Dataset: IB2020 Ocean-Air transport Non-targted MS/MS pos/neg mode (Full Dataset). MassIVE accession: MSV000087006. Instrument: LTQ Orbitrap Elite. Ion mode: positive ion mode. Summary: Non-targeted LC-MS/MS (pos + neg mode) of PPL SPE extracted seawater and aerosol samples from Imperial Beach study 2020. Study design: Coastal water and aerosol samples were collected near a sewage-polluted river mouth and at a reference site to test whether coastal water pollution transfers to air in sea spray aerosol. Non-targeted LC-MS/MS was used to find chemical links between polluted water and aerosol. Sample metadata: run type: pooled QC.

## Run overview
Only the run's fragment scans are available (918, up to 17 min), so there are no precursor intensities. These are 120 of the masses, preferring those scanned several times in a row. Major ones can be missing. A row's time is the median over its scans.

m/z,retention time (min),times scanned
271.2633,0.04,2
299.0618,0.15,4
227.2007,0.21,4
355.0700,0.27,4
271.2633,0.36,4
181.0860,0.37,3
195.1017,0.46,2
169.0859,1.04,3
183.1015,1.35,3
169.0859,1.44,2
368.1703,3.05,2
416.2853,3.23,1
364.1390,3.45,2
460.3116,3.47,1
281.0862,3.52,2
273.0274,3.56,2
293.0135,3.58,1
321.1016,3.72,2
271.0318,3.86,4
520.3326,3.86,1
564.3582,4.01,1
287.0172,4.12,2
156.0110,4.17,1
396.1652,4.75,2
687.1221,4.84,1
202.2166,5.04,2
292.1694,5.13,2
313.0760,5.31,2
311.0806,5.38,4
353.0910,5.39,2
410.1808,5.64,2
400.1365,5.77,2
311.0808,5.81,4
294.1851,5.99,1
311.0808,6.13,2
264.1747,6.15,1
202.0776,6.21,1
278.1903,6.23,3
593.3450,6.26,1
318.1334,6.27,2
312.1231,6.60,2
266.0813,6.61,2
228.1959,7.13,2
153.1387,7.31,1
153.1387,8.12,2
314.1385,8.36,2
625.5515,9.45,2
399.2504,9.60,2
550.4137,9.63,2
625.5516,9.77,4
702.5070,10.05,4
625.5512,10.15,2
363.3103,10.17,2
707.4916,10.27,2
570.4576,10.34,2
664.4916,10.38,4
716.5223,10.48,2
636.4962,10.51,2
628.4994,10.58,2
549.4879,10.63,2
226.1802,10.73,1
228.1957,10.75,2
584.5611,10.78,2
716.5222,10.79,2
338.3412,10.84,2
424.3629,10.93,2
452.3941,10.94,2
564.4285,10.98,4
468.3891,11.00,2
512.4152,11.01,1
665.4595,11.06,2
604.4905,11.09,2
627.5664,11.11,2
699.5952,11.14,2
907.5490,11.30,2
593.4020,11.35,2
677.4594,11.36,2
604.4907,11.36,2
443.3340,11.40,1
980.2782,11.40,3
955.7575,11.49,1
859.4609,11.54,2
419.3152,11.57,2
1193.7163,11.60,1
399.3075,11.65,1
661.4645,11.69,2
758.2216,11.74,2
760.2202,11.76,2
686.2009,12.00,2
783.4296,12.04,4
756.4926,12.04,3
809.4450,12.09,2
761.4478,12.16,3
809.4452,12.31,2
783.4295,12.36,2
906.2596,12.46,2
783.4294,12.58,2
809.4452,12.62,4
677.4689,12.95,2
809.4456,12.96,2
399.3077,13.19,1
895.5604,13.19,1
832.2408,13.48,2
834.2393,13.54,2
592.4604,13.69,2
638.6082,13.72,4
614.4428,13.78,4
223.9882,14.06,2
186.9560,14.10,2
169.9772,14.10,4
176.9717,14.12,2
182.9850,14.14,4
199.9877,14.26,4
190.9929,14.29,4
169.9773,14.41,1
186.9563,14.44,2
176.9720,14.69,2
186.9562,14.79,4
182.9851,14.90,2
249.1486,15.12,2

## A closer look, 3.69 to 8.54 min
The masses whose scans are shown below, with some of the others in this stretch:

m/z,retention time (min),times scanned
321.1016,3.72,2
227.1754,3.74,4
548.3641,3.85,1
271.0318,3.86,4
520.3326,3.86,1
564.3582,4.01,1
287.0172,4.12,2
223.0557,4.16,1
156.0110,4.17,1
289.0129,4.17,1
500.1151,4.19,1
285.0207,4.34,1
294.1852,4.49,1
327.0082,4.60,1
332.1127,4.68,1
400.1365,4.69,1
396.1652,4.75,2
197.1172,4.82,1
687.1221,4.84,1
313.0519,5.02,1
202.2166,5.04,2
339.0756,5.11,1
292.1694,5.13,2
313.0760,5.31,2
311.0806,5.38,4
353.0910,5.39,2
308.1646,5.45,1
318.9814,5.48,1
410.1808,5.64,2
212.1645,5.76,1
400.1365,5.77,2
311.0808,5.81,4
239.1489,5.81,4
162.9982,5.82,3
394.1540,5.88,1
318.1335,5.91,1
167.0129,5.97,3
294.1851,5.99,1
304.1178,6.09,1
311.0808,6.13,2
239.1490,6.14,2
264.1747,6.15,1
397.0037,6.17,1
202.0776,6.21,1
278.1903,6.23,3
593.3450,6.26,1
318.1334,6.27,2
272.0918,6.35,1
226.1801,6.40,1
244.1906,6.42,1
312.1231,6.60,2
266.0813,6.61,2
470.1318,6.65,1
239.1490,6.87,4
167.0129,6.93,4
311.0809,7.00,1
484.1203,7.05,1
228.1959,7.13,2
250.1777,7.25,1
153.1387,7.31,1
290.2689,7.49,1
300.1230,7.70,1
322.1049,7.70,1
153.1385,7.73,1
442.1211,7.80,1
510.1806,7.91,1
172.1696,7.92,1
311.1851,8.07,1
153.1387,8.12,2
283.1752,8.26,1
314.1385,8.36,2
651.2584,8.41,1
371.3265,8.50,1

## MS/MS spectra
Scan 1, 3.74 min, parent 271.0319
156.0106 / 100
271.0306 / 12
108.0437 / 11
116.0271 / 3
C9H10N4O2S2, seen as [M+H]+; assigned to sulfamethizole, Cc1nnc(NS(=O)(=O)c2ccc(N)cc2)s1. Estimated probability 0.93. Likely class: Benzene and substituted derivatives.
Peaks: 271.0306 precursor | 156.0106 C6H6NO2S+ | 108.0437 C6H6NO+
Ranked candidates for C9H10N4O2S2 [M+H]+: sulfamethizole, Cc1nnc(NS(=O)(=O)c2ccc(N)cc2)s1 (0.93) | other (0.07)

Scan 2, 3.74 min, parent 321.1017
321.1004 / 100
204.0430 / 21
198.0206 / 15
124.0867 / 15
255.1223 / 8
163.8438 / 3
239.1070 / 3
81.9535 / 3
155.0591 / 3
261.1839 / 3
C14H16N4O3S, seen as [M+H]+; assigned to N4-Acetylsulfamethazine, CC(=O)Nc1ccc(S(=O)(=O)Nc2nc(C)cc(C)n2)cc1. Estimated probability 0.95. Likely class: Benzene and substituted derivatives.
Peaks: 321.1004 precursor | 255.1223 C14H15N4O+ (H2O2S lost) | 239.1070 C11H17N3OS+• | 204.0430 C6H10N3O3S+ | 198.0206 C8H8NO3S+ | 124.0867 C6H10N3+
Ranked candidates for C14H16N4O3S [M+H]+: N4-Acetylsulfamethazine, CC(=O)Nc1ccc(S(=O)(=O)Nc2nc(C)cc(C)n2)cc1 (0.95) | other (0.05)

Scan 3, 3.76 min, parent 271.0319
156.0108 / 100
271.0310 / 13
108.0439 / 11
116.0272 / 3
C9H10N4O2S2, seen as [M+H]+; assigned to sulfamethizole, Cc1nnc(NS(=O)(=O)c2ccc(N)cc2)s1. Estimated probability 0.93. Likely class: Benzene and substituted derivatives.
Peaks: 271.0310 precursor | 156.0108 C6H6NO2S+ | 108.0439 C6H6NO+
Ranked candidates for C9H10N4O2S2 [M+H]+: sulfamethizole, Cc1nnc(NS(=O)(=O)c2ccc(N)cc2)s1 (0.93) | other (0.07)

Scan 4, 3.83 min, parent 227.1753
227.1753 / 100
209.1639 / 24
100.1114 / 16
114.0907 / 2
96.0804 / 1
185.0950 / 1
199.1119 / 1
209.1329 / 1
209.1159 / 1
The ion is C12H23N2O2+. Estimated probability 1.00.
Peaks: 227.1753 precursor | 209.1639 C12H21N2O+ (H2O lost) | 114.0907 C6H12NO+ | 100.1114 C6H14N+ | 96.0804 C6H10N+

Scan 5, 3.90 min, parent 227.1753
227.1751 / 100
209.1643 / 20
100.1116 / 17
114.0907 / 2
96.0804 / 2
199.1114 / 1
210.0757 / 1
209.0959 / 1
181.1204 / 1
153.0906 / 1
The ion is C12H23N2O2+. Estimated probability 0.99.
Peaks: 227.1751 precursor | 209.1643 C12H21N2O+ (H2O lost) | 114.0907 C6H12NO+ | 100.1116 C6H14N+ | 96.0804 C6H10N+

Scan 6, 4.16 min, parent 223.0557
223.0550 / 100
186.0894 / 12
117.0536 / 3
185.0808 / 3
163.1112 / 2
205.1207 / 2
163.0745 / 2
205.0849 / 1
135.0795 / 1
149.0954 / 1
Low-mass fragments fit 117.0536 C5H9O3+.

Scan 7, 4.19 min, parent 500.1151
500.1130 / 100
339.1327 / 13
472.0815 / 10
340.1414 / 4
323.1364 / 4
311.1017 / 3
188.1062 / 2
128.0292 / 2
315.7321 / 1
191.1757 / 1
Losses from the precursor: C2H4 to 472.0815.

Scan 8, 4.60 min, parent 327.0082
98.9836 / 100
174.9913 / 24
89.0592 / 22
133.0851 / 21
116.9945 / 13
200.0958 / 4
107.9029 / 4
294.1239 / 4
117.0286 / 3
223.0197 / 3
The ion is C9H19Cl3O4P+. Estimated probability 0.98. Likely class: Organic phosphoric acids and derivatives.
Ranked candidates for C9H18Cl3O4P [M+H]+: Tris(1-chloro-2-propyl)phosphate, CC(CCl)OP(=O)(OC(C)CCl)OC(C)CCl (0.28) | bis(1-chloropropan-2-yl) 2-chloropropyl phosphate, CC(Cl)COP(=O)(OC(C)CCl)OC(C)CCl (0.05) | Tris(2-chloropropyl) phosphate, CC(Cl)COP(=O)(OCC(C)Cl)OCC(C)Cl (0.04) | other (0.63)

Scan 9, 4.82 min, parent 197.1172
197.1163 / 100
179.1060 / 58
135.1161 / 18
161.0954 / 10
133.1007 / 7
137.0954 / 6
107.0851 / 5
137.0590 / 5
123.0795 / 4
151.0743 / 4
Level 3: C11H16O3 | [M+H]+ | Loliolide or isomer | C12(C)CC(O)CC(C)(C)C1=CC(=O)O2. (Organoheterocyclic compounds > Benzofurans).
Peaks: 197.1163 precursor | 179.1060 C11H15O2+ (H2O lost) | 161.0954 C11H13O+ (2 H2O lost) | 151.0743 C9H11O2+ (C2H6O lost) | 137.0954 C9H13O+ (C2H4O2 lost) | 137.0590 C8H9O2+ (C3H8O lost) | 135.1161 C10H15+ (CH2O3 lost) | 133.1007 C10H13+ (CH2O2 + H2O lost) | 123.0795 C8H11O+ (C3H6O2 lost) | 107.0851 C8H11+ (C3H6O3 lost)

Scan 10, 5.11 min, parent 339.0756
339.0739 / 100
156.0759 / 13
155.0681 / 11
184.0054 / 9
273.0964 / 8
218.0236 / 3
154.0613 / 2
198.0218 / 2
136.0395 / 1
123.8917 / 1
Likely formula C13H14N4O5S ([M+H]+, ion C13H15N4O5S+). Estimated probability 0.96. Likely class: Benzene and substituted derivatives.
Peaks: 339.0739 precursor | 273.0964 C13H13N4O3+ (H2O2S lost) | 218.0236 C8H10O5S+• | 198.0218 C8H8NO3S+ | 184.0054 C7H6NO3S+ | 156.0759 C6H10N3O2+ | 155.0681 C6H9N3O2+• | 136.0395 C7H6NO2+
Ranked candidates for C13H14N4O5S [M+H]+: COc1cc(NS(=O)(=O)c2ccc(NC=O)cc2)nc(OC)n1 (0.49) | COc1cc(OC)nc(NS(=O)(=O)c2ccc(NC=O)cc2)n1 (in silico) (0.06) | other (0.45)

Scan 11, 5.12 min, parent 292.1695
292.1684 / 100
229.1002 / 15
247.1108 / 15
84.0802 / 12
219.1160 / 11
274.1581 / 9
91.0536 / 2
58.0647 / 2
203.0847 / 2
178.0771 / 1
Likely formula C20H21NO ([M+H]+, ion C20H22NO+). Estimated probability 0.92. Likely class: Dibenzocycloheptenes.
Peaks: 292.1684 precursor | 274.1581 C20H20N+ (H2O lost) | 247.1108 C18H15O+ (C2H7N lost) | 229.1002 C18H13+ | 219.1160 C17H15+ (C3H7NO lost) | 203.0847 C16H11+ (C4H11NO lost) | 91.0536 C7H7+ | 84.0802 C5H10N+ | 58.0647 C3H8N+
Ranked candidates for C20H21NO [M+H]+: CN(C)CCC=C1c2ccccc2C2OC2c2ccccc21 (0.24) | CN(C)CCC=C1c2ccccc2CC(=O)c2ccccc21 (in silico) (0.14) | other (0.62)

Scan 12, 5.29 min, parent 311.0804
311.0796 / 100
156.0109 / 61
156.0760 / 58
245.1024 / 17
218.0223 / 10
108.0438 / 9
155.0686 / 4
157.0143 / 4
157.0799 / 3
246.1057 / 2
C12H14N4O4S, seen as [M+H]+. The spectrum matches Sulfadimethoxine, N(c1cc(OC)nc(OC)n1)S(=O)(=O)c1ccc(N)cc1 (MSI level 2). Class: Benzenoids / Benzene and substituted derivatives.
Peaks: 311.0796 precursor | 245.1024 C12H13N4O2+ (H2O2S lost) | 218.0223 C6H8N3O4S+ (C6H7N lost) | 156.0760 C6H10N3O2+ | 156.0109 C6H6NO2S+ | 108.0438 C6H6NO+

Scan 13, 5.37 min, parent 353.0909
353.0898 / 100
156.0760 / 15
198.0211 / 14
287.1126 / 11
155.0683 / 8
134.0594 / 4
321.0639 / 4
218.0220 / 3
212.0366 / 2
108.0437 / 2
Neutral formula C14H16N4O5S ([M+H]+); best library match N4-Acetylsulfadimethoxine, SMILES COc1cc(OC)nc(NS(=O)(=O)c2ccc(NC(C)=O)cc2)n1. Isomers are not excluded. Compound class: Benzenoids / Benzene and substituted derivatives.
Peaks: 353.0898 precursor | 321.0639 C13H13N4O4S+ (CH4O lost) | 287.1126 C14H15N4O3+ (H2O2S lost) | 218.0220 C6H8N3O4S+ | 212.0366 C9H10NO3S+ | 198.0211 C8H8NO3S+ | 156.0760 C6H10N3O2+ | 155.0683 C6H9N3O2+• | 134.0594 C8H8NO+ | 108.0437 C6H6NO+

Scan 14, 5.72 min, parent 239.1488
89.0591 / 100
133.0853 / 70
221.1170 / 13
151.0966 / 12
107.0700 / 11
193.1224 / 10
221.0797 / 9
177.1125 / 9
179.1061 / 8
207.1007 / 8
Tentatively pentaethylene glycol, OCCOCCOCCOCCOCCO or a related isomer (C10H22O6, [M+H]+). A better scan would help confirm this. Estimated probability 0.54.
Peaks: 151.0966 C6H15O4+ (C4H8O2 lost) | 133.0853 C6H13O3+ | 107.0700 C4H11O3+ | 89.0591 C4H9O2+
Ranked candidates for C10H22O6 [M+H]+: pentaethylene glycol, OCCOCCOCCOCCOCCO (0.46) | other (0.54)

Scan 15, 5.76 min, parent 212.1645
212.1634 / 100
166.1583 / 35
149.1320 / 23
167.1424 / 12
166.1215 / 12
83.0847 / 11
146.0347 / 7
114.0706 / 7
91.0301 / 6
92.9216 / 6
The ion is C12H22NO2+. Estimated probability 0.96.
Peaks: 212.1634 precursor | 167.1424 C11H19O+ (CH3NO lost) | 166.1583 C11H20N+ (CH2O2 lost) | 166.1215 C10H16NO+ (C2H6O lost) | 149.1320 C11H17+ (CH5NO2 lost) | 83.0847 C6H11+

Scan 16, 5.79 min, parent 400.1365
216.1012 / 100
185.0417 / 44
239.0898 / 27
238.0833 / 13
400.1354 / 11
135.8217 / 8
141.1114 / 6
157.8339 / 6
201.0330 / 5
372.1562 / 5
Likely formula C19H23NO7 ([M+Na]+, ion C19H23NNaO7+). Estimated probability 0.82.
Peaks: 400.1354 precursor | 239.0898 C12H15O5+ | 238.0833 C13H13NNaO2+ | 216.1012 C13H14NO2+ | 185.0417 C6H10NaO5+

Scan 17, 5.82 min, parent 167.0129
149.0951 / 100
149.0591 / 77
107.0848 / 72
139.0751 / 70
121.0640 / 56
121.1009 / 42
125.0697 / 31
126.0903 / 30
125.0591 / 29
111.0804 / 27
Likely inorganic or metal-containing ion. A better scan would help confirm this. Estimated probability 0.78.

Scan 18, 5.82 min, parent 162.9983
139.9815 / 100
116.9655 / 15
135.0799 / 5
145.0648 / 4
Likely inorganic or metal-containing ion. Estimated probability 0.80.

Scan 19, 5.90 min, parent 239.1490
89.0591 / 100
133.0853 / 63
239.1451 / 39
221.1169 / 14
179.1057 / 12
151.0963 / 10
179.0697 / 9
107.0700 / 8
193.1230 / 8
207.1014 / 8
Best ion formula, uncertain: C10H23O6+. Possibly formed in the source. Estimated probability 0.86.
Peaks: 239.1451 precursor | 151.0963 C6H15O4+ (C4H8O2 lost) | 133.0853 C6H13O3+ | 107.0700 C4H11O3+ | 89.0591 C4H9O2+

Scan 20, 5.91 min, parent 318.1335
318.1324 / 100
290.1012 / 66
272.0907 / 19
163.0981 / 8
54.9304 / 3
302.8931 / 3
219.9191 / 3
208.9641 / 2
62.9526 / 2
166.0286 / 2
Likely formula C17H19NO5 ([M+H]+, ion C17H20NO5+). Estimated probability 0.83.
Peaks: 318.1324 precursor | 290.1012 C15H16NO5+ (C2H4 lost) | 272.0907 C15H14NO4+ (C2H6O lost) | 163.0981 C10H13NO+•

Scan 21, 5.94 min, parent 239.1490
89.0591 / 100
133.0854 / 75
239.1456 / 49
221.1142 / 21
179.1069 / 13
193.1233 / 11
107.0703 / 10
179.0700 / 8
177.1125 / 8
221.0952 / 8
Best ion formula, uncertain: C10H23O6+. Possibly formed in the source. Estimated probability 0.82.
Peaks: 239.1456 precursor | 133.0854 C6H13O3+ | 107.0703 C4H11O3+ | 89.0591 C4H9O2+

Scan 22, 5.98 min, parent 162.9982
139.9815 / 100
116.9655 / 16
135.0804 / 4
Likely inorganic or metal-containing ion. Estimated probability 0.80.

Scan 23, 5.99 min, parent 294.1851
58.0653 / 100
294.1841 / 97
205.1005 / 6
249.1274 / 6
The ion is C20H24NO+. Estimated probability 0.99.
Peaks: 294.1841 precursor | 205.1005 C16H13+ (C4H11NO lost) | 58.0653 C3H8N+

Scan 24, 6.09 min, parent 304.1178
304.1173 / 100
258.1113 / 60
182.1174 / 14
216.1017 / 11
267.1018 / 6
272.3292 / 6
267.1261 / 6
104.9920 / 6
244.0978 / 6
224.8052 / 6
Best ion formula, uncertain: C16H18NO5+. Estimated probability 0.74.
Peaks: 304.1173 precursor | 258.1113 C15H16NO3+ (CH2O2 lost) | 216.1017 C13H14NO2+ (C3H4O3 lost)

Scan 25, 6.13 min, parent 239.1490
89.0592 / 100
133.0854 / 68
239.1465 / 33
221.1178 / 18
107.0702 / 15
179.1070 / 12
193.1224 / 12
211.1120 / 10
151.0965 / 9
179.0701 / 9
[M+H]+ of C10H22O6, probably pentaethylene glycol, OCCOCCOCCOCCOCCO. Estimated probability 0.85. Likely class: Organooxygen compounds. A better scan would help confirm this.
Peaks: 239.1465 precursor | 151.0965 C6H15O4+ (C4H8O2 lost) | 133.0854 C6H13O3+ | 107.0702 C4H11O3+ | 89.0592 C4H9O2+
Ranked candidates for C10H22O6 [M+H]+: pentaethylene glycol, OCCOCCOCCOCCOCCO (0.85) | other (0.15)

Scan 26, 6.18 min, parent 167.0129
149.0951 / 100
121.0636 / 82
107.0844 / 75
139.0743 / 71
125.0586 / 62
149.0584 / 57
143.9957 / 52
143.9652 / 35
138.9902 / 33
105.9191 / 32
Likely inorganic or metal-containing ion. A better scan would help confirm this. Estimated probability 0.77.

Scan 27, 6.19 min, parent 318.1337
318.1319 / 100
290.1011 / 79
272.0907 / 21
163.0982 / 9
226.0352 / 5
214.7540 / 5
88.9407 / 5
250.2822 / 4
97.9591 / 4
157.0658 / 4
Best ion formula, uncertain: C17H20NO5+. Estimated probability 0.54.
Peaks: 318.1319 precursor | 290.1011 C15H16NO5+ (C2H4 lost) | 272.0907 C15H14NO4+ (C2H6O lost) | 163.0982 C10H13NO+•
Ranked candidates for C17H19NO5 [M+H]+: CCOC(=O)c1c(C)nc(C)c(C(=O)OCC)c1-c1ccco1 (0.29) | CCOC(=O)c1c(OC)c(-c2ccc(OC)cc2)cn(C)c1=O (0.03) | other (0.68)

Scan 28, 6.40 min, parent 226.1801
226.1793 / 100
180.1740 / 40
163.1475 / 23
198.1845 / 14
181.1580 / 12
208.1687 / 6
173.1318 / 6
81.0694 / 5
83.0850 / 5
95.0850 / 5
The ion is C13H24NO2+. Estimated probability 1.00.
Peaks: 226.1793 precursor | 208.1687 C13H22NO+ (H2O lost) | 198.1845 C12H24NO+ (CO lost) | 181.1580 C12H21O+ (CH3NO lost) | 180.1740 C12H22N+ (CH2O2 lost) | 173.1318 C13H17+ (2 H2O + NH3 lost) | 163.1475 C12H19+ (CH5NO2 lost) | 95.0850 C7H11+ | 83.0850 C6H11+ | 81.0694 C6H9+

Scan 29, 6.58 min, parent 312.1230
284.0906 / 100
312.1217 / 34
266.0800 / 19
Likely formula C18H17NO4 ([M+H]+, ion C18H18NO4+). Estimated probability 0.98.
Peaks: 312.1217 precursor | 284.0906 C16H14NO4+ (C2H4 lost) | 266.0800 C16H12NO3+ (C2H6O lost)
Ranked candidates for C18H17NO4 [M+H]+: CCOC(=O)c1cc2c(n(-c3ccccc3)c1=O)CCCC2=O (0.07) | CCOC(=O)c1cc2c(=O)c3c(C)cc(C)cc3oc2nc1C (0.06) | other (0.87)

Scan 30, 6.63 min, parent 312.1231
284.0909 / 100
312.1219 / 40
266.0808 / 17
Likely formula C18H17NO4 ([M+H]+, ion C18H18NO4+). A better scan would help confirm this. Estimated probability 0.91.
Peaks: 312.1219 precursor | 284.0909 C16H14NO4+ (C2H4 lost) | 266.0808 C16H12NO3+ (C2H6O lost)
Ranked candidates for C18H17NO4 [M+H]+: CCOC(=O)c1cc2c(n(-c3ccccc3)c1=O)CCCC2=O (0.07) | CCOC(=O)c1cc2c(=O)c3c(C)cc(C)cc3oc2nc1C (0.05) | other (0.88)

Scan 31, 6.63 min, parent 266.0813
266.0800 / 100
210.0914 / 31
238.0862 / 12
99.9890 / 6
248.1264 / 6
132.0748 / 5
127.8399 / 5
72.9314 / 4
Best ion formula, uncertain: C16H12NO3+.

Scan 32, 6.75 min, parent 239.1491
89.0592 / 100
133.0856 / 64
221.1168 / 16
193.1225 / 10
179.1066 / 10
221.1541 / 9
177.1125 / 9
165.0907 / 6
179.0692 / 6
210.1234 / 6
Tentative formulas, best first: C10H23O6+ 0.48. Low-mass fragments fit 133.0856 C6H13O3+, 89.0592 C4H9O2+. Commonly read as 133.0856 (polyethylene glycol unit), 89.0592 (polyethylene glycol unit), though other structures fit.

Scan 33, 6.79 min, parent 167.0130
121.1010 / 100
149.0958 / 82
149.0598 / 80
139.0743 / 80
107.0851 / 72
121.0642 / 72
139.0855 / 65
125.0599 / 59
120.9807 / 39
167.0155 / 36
Likely inorganic or metal-containing ion. A better scan would help confirm this. Estimated probability 0.77.

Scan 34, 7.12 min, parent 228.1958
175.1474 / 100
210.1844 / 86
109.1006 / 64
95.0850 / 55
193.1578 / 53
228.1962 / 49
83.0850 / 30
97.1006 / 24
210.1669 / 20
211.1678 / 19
The ion is C13H26NO2+. Estimated probability 1.00. Likely class: Fatty Acyls.
Peaks: 228.1962 precursor | 211.1678 C13H23O2+ (NH3 lost) | 210.1844 C13H24NO+ (H2O lost) | 193.1578 C13H21O+ (H2O + NH3 lost) | 175.1474 C13H19+ (2 H2O + NH3 lost) | 109.1006 C8H13+ | 97.1006 C7H13+ | 95.0850 C7H11+ | 83.0850 C6H11+

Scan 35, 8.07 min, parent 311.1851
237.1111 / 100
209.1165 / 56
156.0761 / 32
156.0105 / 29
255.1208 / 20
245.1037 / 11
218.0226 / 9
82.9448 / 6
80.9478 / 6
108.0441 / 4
The ion is C17H27O5+. This ion alone may not settle the call. Estimated probability 0.95.
Peaks: 255.1208 C13H19O5+ (C4H8 lost) | 237.1111 C13H17O4+ (C4H10O lost) | 209.1165 C12H17O3+

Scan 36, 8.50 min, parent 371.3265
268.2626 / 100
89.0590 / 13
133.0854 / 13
The ion is C21H43N2O3+. Estimated probability 0.99.
Peaks: 268.2626 C17H34NO+

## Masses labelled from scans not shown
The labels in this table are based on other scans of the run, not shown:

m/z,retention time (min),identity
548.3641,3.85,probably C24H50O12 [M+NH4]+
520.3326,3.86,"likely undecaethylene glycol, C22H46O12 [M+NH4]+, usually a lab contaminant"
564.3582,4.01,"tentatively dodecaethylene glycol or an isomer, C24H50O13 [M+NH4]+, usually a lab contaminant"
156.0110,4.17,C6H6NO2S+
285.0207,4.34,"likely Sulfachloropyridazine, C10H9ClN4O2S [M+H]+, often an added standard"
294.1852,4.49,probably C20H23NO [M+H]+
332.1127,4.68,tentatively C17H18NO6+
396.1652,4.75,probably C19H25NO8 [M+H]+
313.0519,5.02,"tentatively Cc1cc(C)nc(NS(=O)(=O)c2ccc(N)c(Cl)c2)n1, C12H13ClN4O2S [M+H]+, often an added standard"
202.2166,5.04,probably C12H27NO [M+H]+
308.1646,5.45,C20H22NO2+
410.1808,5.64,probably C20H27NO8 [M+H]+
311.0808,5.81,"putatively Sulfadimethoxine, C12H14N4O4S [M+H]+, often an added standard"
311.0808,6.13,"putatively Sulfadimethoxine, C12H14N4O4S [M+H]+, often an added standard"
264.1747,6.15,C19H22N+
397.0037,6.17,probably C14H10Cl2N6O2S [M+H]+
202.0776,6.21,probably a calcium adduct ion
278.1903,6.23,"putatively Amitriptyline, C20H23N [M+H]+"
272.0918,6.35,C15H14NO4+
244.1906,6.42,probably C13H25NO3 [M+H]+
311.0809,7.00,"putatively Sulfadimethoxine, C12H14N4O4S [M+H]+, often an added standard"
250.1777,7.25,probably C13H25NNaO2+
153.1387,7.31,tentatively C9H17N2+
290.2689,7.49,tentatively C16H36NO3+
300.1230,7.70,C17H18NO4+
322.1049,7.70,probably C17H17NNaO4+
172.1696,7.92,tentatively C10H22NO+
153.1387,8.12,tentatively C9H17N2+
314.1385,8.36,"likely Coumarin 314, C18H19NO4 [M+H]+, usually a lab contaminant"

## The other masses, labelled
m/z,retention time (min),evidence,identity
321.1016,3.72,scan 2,"N4-Acetylsulfamethazine, C14H16N4O3S [M+H]+"
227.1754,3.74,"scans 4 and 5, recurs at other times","C12H23N2O2+ (perhaps background, or a peak's tail)"
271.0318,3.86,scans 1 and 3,"sulfamethizole, C9H10N4O2S2 [M+H]+, often an added standard"
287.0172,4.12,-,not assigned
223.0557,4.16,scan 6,not assigned
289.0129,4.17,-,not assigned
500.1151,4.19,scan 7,not assigned
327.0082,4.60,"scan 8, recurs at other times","C9H19Cl3O4P+ (perhaps background, or a peak's tail)"
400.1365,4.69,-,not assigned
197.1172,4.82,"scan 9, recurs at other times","tentatively Loliolide or an isomer, C11H16O3 [M+H]+ (perhaps background, or a peak's tail)"
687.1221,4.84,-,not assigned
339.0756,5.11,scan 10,probably C13H14N4O5S [M+H]+
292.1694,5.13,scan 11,probably C20H21NO [M+H]+
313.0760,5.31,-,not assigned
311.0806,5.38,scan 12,"putatively Sulfadimethoxine, C12H14N4O4S [M+H]+, often an added standard"
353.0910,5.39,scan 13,"putatively N4-Acetylsulfadimethoxine, C14H16N4O5S [M+H]+"
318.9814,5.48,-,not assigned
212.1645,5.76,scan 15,C12H22NO2+
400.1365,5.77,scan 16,probably C19H23NO7 [M+Na]+
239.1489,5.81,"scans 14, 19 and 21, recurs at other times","tentatively pentaethylene glycol or an isomer, C10H22O6 [M+H]+, usually a lab contaminant (perhaps background, or a peak's tail)"
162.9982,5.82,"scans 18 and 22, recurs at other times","probably an inorganic or metal-containing ion (perhaps background, or a peak's tail)"
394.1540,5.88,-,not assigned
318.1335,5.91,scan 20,probably C17H19NO5 [M+H]+
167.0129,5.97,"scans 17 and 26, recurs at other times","probably an inorganic or metal-containing ion (perhaps background, or a peak's tail)"
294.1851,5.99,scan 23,C20H24NO+
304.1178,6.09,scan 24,tentatively C16H18NO5+
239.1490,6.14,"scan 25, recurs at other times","likely pentaethylene glycol, C10H22O6 [M+H]+, usually a lab contaminant (perhaps background, or a peak's tail)"
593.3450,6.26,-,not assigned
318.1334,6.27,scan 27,tentatively C17H20NO5+
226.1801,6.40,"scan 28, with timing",probably [M+H-H2O]+ of the molecule that gives 244.1906 (C13H25NO3)
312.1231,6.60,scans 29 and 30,probably C18H17NO4 [M+H]+
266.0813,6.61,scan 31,tentatively C16H12NO3+
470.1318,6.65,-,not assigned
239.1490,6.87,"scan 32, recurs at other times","not assigned (perhaps background, or a peak's tail)"
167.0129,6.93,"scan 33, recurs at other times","probably an inorganic or metal-containing ion (perhaps background, or a peak's tail)"
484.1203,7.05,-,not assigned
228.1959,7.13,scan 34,C13H26NO2+
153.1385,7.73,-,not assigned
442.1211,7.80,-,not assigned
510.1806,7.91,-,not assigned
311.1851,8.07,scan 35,probably C17H27O5+
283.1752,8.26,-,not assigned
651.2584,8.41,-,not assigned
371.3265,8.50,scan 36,C21H43N2O3+

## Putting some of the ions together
- At 6.42 min, 2 masses probably come from one molecule, C13H25NO3: 244.1906 [M+H]+ and 226.1801 [M+H-H2O]+.